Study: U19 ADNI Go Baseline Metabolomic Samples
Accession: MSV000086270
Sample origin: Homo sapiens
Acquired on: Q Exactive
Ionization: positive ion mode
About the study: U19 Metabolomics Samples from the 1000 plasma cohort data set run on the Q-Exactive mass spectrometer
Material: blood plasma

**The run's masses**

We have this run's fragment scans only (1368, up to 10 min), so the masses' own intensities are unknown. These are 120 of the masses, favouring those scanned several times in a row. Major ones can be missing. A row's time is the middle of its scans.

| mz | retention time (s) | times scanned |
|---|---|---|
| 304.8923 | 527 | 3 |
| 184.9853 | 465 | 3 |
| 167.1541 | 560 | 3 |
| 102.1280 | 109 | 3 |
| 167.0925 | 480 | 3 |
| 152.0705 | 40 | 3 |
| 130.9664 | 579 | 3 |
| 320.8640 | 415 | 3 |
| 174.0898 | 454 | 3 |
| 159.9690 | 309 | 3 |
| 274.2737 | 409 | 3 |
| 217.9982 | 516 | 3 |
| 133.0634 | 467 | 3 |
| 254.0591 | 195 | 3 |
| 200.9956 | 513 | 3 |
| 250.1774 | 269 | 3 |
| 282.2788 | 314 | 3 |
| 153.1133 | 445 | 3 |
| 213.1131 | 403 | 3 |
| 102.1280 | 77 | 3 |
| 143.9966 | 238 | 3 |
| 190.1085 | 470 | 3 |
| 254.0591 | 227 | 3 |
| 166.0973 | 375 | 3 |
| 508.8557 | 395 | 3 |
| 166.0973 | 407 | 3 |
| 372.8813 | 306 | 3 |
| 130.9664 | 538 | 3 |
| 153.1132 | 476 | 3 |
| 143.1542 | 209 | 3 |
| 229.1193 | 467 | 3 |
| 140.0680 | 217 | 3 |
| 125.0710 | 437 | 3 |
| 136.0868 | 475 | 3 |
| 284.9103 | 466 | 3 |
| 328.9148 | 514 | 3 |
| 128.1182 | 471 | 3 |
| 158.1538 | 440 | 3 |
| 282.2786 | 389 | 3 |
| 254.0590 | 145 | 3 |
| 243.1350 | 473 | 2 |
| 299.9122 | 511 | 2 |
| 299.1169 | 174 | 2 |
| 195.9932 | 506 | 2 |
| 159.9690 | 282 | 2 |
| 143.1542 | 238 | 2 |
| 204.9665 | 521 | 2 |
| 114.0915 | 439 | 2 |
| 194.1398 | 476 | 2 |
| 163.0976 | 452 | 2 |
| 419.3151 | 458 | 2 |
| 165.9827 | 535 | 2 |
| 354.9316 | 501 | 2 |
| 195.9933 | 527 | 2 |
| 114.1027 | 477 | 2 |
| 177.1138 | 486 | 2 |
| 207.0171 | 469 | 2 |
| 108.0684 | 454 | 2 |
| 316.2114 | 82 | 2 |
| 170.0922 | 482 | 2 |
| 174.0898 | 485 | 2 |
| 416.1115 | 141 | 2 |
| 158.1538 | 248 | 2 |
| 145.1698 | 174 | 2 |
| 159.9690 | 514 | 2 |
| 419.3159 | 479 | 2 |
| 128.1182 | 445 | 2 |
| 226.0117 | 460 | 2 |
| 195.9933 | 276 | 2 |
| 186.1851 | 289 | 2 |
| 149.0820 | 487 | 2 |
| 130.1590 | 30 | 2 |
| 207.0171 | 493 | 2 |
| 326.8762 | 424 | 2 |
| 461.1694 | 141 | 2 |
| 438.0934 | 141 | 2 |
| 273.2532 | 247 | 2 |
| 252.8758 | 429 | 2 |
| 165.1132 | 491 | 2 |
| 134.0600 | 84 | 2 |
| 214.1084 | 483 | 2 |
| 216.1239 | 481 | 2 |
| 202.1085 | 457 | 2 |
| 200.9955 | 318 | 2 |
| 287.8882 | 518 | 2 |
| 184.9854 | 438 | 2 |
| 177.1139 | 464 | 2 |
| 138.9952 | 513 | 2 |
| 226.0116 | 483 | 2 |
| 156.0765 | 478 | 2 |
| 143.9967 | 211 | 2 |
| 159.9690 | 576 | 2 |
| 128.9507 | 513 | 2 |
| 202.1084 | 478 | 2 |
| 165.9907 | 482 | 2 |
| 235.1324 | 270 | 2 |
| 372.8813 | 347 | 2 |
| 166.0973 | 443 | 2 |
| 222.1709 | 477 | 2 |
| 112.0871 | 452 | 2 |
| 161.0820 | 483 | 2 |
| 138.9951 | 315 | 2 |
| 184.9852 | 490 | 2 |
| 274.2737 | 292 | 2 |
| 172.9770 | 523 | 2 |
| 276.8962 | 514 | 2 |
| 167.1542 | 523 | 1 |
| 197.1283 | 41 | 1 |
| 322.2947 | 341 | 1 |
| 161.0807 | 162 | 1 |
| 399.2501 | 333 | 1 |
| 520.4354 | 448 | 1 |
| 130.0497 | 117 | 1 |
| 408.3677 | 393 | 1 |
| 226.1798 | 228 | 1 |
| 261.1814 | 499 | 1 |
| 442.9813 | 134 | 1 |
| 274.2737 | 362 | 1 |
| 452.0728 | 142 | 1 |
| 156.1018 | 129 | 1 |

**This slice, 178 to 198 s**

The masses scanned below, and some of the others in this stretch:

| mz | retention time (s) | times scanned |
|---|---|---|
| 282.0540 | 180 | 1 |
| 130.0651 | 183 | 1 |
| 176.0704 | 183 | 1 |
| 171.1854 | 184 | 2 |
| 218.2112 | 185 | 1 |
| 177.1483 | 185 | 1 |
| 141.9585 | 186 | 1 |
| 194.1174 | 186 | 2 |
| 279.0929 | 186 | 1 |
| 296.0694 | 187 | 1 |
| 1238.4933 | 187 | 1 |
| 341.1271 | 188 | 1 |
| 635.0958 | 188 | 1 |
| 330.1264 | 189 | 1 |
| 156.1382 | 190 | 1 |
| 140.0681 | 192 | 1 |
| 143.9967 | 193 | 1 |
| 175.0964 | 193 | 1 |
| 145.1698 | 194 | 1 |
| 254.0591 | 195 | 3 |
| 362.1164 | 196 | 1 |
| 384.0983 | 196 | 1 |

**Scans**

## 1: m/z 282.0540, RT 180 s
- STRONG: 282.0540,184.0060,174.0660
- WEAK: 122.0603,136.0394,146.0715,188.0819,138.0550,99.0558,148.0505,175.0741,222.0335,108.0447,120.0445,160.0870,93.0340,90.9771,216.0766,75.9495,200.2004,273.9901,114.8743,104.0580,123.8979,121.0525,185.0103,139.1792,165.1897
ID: [M+H]+ of C11H11N3O4S, probably N-[4-[(5-methyl-1,2-oxazol-3-yl)sulfamoyl]phenyl]formamide, Cc1cc(NS(=O)(=O)c2ccc(NC=O)cc2)no1. Confidence 0.73. Class: Benzene and substituted derivatives.
Peak formulas, by exact mass:
93.0340 C6H5O+
99.0558 C4H7N2O+ (piece *Nc1cc(C)on1)
108.0447 C6H6NO+
120.0445 C7H6NO+ (piece *c1ccc(NC=O)cc1)
122.0603 C7H8NO+ (piece *c1ccc(NC=O)cc1)
136.0394 C7H6NO2+
138.0550 C7H8NO2+
146.0715 C8H8N3+
148.0505 C7H6N3O+
160.0870 C9H10N3+
174.0660 C9H8N3O+
175.0741 C9H9N3O+•
184.0060 C7H6NO3S+ (piece *S(=O)(=O)c1ccc(NC=O)cc1)
188.0819 C10H10N3O+ loss of CH2O3S
216.0766 C11H10N3O2+ loss of H2O2S
222.0335 C9H8N3O2S+ loss of C2H4O2
282.0540 precursor
Candidates for C11H11N3O4S [M+H]+, with the chance of each:
N-[4-[(5-methyl-1,2-oxazol-3-yl)sulfamoyl]phenyl]formamide, Cc1cc(NS(=O)(=O)c2ccc(NC=O)cc2)no1, p=0.73
none of these, p=0.27

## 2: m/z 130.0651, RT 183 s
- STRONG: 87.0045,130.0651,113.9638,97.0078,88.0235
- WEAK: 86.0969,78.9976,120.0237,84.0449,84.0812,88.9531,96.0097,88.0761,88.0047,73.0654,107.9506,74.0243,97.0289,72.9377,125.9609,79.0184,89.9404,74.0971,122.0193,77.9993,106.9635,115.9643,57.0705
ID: Ion formula C9H8N+; adduct and structure open. May be an in-source fragment. Some main peaks are unassigned, so the spectrum may be mixed.

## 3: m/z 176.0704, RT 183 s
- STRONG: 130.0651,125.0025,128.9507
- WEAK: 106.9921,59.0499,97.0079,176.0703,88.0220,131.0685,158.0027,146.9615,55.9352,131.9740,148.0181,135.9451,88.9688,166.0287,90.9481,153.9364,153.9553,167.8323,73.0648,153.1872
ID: [M+H]+ of C10H9NO2, probably Indole-3-acetic acid, O=C(O)Cc1c[nH]c2ccccc12.

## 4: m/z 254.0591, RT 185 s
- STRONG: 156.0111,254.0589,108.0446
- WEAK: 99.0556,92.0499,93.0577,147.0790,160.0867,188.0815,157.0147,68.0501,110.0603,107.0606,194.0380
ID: C10H12N3O3S+; most likely C10H11N3O3S as [M+H]+. No structure assigned. Confidence 1.00. Class: Benzene and substituted derivatives.
Peak formulas, by exact mass:
68.0501 C4H6N+
92.0499 C6H6N+
93.0577 C6H7N+•
99.0556 C4H7N2O+
108.0446 C6H6NO+
147.0790 C8H9N3+•
156.0111 C6H6NO2S+ loss of C4H6N2O
160.0867 C9H10N3+ loss of CH2O3S
188.0815 C10H10N3O+ loss of H2O2S
254.0589 precursor

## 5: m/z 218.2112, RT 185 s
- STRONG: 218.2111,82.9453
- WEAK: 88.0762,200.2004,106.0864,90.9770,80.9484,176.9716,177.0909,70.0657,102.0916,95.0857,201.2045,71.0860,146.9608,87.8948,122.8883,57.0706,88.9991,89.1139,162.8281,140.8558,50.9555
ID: Ion formula C12H28NO2+; adduct and structure open.

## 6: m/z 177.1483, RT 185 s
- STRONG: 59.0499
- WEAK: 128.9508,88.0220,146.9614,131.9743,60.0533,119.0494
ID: Best ion formula, uncertain: C9H21O3+. Confidence 0.85. Class: Organooxygen compounds.
Peak formulas, by exact mass:
59.0499 C3H7O+

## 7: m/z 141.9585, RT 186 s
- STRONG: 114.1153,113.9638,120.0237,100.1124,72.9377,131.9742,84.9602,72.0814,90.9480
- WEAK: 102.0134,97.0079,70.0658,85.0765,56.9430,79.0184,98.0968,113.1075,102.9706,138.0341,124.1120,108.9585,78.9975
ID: Probably not a sample metabolite as such: iron adduct ion, FeC3H4NO2+. Confidence 0.97.

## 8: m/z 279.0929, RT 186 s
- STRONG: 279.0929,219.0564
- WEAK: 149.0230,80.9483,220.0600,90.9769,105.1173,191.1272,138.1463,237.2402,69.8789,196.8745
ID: Ion formula C18H16OP+; adduct and structure open.

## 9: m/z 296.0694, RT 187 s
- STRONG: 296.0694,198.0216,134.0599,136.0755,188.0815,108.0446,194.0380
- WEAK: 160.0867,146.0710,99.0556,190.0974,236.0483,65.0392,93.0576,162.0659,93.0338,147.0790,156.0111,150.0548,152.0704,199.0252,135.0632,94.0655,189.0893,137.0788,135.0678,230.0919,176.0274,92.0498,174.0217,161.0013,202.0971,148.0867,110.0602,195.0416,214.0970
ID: Neutral formula C12H13N3O4S ([M+H]+); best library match Acetyl-sulfamethoxazole, SMILES CC(=O)Nc1ccc(S(=O)(=O)Nc2cc(C)on2)cc1. Class: Benzenoids / Benzene and substituted derivatives.
Peak formulas, by exact mass:
65.0392 C5H5+
92.0498 C6H6N+
93.0338 C6H5O+
93.0576 C6H7N+•
94.0655 C6H8N+
99.0556 C4H7N2O+ (piece *Nc1cc(C)on1)
108.0446 C6H6NO+
110.0602 C6H8NO+
134.0599 C8H8NO+ (piece *c1ccc(NC(C)=O)cc1)
136.0755 C8H10NO+ (piece *c1ccc(NC(C)=O)cc1)
146.0710 C8H8N3+
147.0790 C8H9N3+•
148.0867 C8H10N3+
150.0548 C8H8NO2+
152.0704 C8H10NO2+
156.0111 C6H6NO2S+
160.0867 C9H10N3+
161.0013 C4H5N2O3S+ (piece *S(=O)(=O)Nc1cc(C)on1)
162.0659 C8H8N3O+
174.0217 C6H8NO3S+
176.0274 C8H6N3S+
188.0815 C10H10N3O+
190.0974 C10H12N3O+
194.0380 C8H8N3OS+
198.0216 C8H8NO3S+ (piece *S(=O)(=O)c1ccc(NC(C)=O)cc1)
202.0971 C11H12N3O+ loss of CH2O3S
214.0970 C12H12N3O+ loss of H2O3S
230.0919 C12H12N3O2+ loss of H2O2S
236.0483 C10H10N3O2S+ loss of C2H4O2
296.0694 precursor

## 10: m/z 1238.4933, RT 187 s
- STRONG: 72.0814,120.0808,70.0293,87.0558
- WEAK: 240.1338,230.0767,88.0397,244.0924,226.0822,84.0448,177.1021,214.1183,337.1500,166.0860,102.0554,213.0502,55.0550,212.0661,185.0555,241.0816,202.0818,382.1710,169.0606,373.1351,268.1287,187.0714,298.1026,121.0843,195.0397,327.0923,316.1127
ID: Small ions: 169.0606 C7H9N2O3+, 120.0808 C8H10N+, 102.0554 C4H8NO2+, 88.0397 C3H6NO2+, 87.0558 C3H7N2O+, 84.0448 C4H6NO+.

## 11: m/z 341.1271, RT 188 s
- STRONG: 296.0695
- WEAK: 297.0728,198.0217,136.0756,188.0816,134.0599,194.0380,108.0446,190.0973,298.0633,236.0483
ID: Precursor loses C2H7N to 296.0695. Small ions: 136.0756 C8H10NO+. Ranked ion formulas (unconfirmed): C14H21N4O4S+ 0.28.

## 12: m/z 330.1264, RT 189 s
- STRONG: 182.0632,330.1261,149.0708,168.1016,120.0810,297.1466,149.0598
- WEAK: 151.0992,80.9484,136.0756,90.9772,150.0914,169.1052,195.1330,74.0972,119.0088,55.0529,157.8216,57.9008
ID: Putatively Ufiprazole (C17H19N3O2S, [M+H]+): COc1ccc2nc(SCc3ncc(C)c(OC)c3C)[nH]c2c1.
Peak formulas, by exact mass:
120.0810 C8H10N+
136.0756 C8H10NO+ (piece *c1ncc(C)c(OC)c1C)
149.0708 C8H9N2O+ (piece *c1nc2ccc(OC)cc2[nH]1)
150.0914 C9H12NO+ (piece *Cc1ncc(C)c(OC)c1C)
151.0992 C9H13NO+•
168.1016 C9H14NO2+
182.0632 C9H12NOS+ (piece *SCc1ncc(C)c(OC)c1C)
297.1466 C17H19N3O2+•
330.1261 precursor

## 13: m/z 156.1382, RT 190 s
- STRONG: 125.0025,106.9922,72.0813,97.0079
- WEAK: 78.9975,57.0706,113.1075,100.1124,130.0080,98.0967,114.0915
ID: Best ion formula, uncertain: C9H18NO+. Some main peaks are unassigned, so the spectrum may be mixed.

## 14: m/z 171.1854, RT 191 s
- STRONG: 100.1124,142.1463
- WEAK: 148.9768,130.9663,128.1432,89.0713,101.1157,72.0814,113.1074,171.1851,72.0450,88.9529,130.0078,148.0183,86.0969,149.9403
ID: C10H23N2+; most likely C10H22N2 as [M+H]+. No structure assigned. Confidence 0.89.
Peak formulas, by exact mass:
72.0814 C4H10N+ loss of C6H13N
100.1124 C6H14N+ loss of C4H9N
113.1074 C6H13N2+ loss of C4H10
128.1432 C8H18N+ loss of C2H5N
171.1851 precursor
Candidates for C10H22N2 [M+H]+, with the chance of each:
N,N,N',N'-tetraethylethene-1,2-diamine, CCN(C=CN(CC)CC)CC, p=0.17
none of these, p=0.83

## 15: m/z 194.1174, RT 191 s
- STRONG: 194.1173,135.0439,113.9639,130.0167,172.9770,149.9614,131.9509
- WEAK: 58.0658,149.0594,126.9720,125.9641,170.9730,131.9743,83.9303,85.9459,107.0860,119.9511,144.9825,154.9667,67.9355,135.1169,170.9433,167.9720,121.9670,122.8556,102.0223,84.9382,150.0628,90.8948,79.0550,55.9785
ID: Ion formula C11H16NO2+; adduct and structure open. A better scan would help confirm this. Some main peaks are unassigned, so the spectrum may be mixed.

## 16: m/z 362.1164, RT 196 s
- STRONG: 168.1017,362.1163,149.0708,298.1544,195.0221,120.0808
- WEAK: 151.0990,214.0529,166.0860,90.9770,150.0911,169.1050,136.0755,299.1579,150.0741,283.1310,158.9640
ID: Tentative: Omeprazole sulfone (C17H19N3O4S, [M+H]+), COc1ccc2[nH]c(S(=O)(=O)Cc3ncc(C)c(OC)c3C)nc2c1, or a close isomer.
Peak formulas, by exact mass:
120.0808 C8H10N+
136.0755 C8H10NO+
149.0708 C8H9N2O+
150.0911 C9H12NO+
151.0990 C9H13NO+•
166.0860 C9H12NO2+
168.1017 C9H14NO2+
214.0529 C9H12NO3S+
298.1544 C17H20N3O2+ loss of O2S
362.1163 precursor

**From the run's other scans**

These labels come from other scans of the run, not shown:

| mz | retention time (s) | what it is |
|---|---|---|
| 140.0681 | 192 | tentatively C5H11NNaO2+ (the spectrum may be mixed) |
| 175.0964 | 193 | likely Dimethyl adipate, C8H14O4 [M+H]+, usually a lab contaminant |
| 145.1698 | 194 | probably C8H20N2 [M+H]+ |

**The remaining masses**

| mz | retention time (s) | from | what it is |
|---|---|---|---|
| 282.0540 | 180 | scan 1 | likely N-[4-[(5-methyl-1,2-oxazol-3-yl)sulfamoyl]phenyl]formamide, C11H11N3O4S [M+H]+ |
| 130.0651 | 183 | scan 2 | probably C9H8N+ (the spectrum may be mixed) |
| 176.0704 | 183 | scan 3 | likely Indole-3-acetic acid, C10H9NO2 [M+H]+ |
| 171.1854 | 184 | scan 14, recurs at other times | probably C10H22N2 [M+H]+ (perhaps background, or a peak's tail) |
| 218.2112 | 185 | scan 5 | probably C12H28NO2+ |
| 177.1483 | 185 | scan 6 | tentatively C9H21O3+ |
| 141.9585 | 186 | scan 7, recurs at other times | probably an iron adduct ion (perhaps background, or a peak's tail) |
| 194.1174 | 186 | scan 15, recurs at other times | probably C11H16NO2+ (the spectrum may be mixed) (perhaps background, or a peak's tail) |
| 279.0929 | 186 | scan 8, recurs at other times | probably C18H16OP+ (perhaps background, or a peak's tail) |
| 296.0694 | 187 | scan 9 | putatively Acetyl-sulfamethoxazole, C12H13N3O4S [M+H]+ |
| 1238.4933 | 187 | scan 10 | unknown |
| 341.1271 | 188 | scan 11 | unknown |
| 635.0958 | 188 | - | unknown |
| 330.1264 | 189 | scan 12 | putatively Ufiprazole, C17H19N3O2S [M+H]+ |
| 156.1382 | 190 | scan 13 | tentatively C9H18NO+ (the spectrum may be mixed) |
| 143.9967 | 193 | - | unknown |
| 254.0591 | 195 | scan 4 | probably C10H11N3O3S [M+H]+ |
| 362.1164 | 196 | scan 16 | tentatively Omeprazole sulfone or an isomer, C17H19N3O4S [M+H]+ |
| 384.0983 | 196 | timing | probably [M+Na]+ of the molecule that gives 362.1164 (tentatively Omeprazole sulfone or an isomer) |

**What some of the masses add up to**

- At 196 s, 2 masses probably come from one molecule, tentatively Omeprazole sulfone or an isomer (C17H19N3O4S): 362.1164 [M+H]+ and 384.0983 [M+Na]+.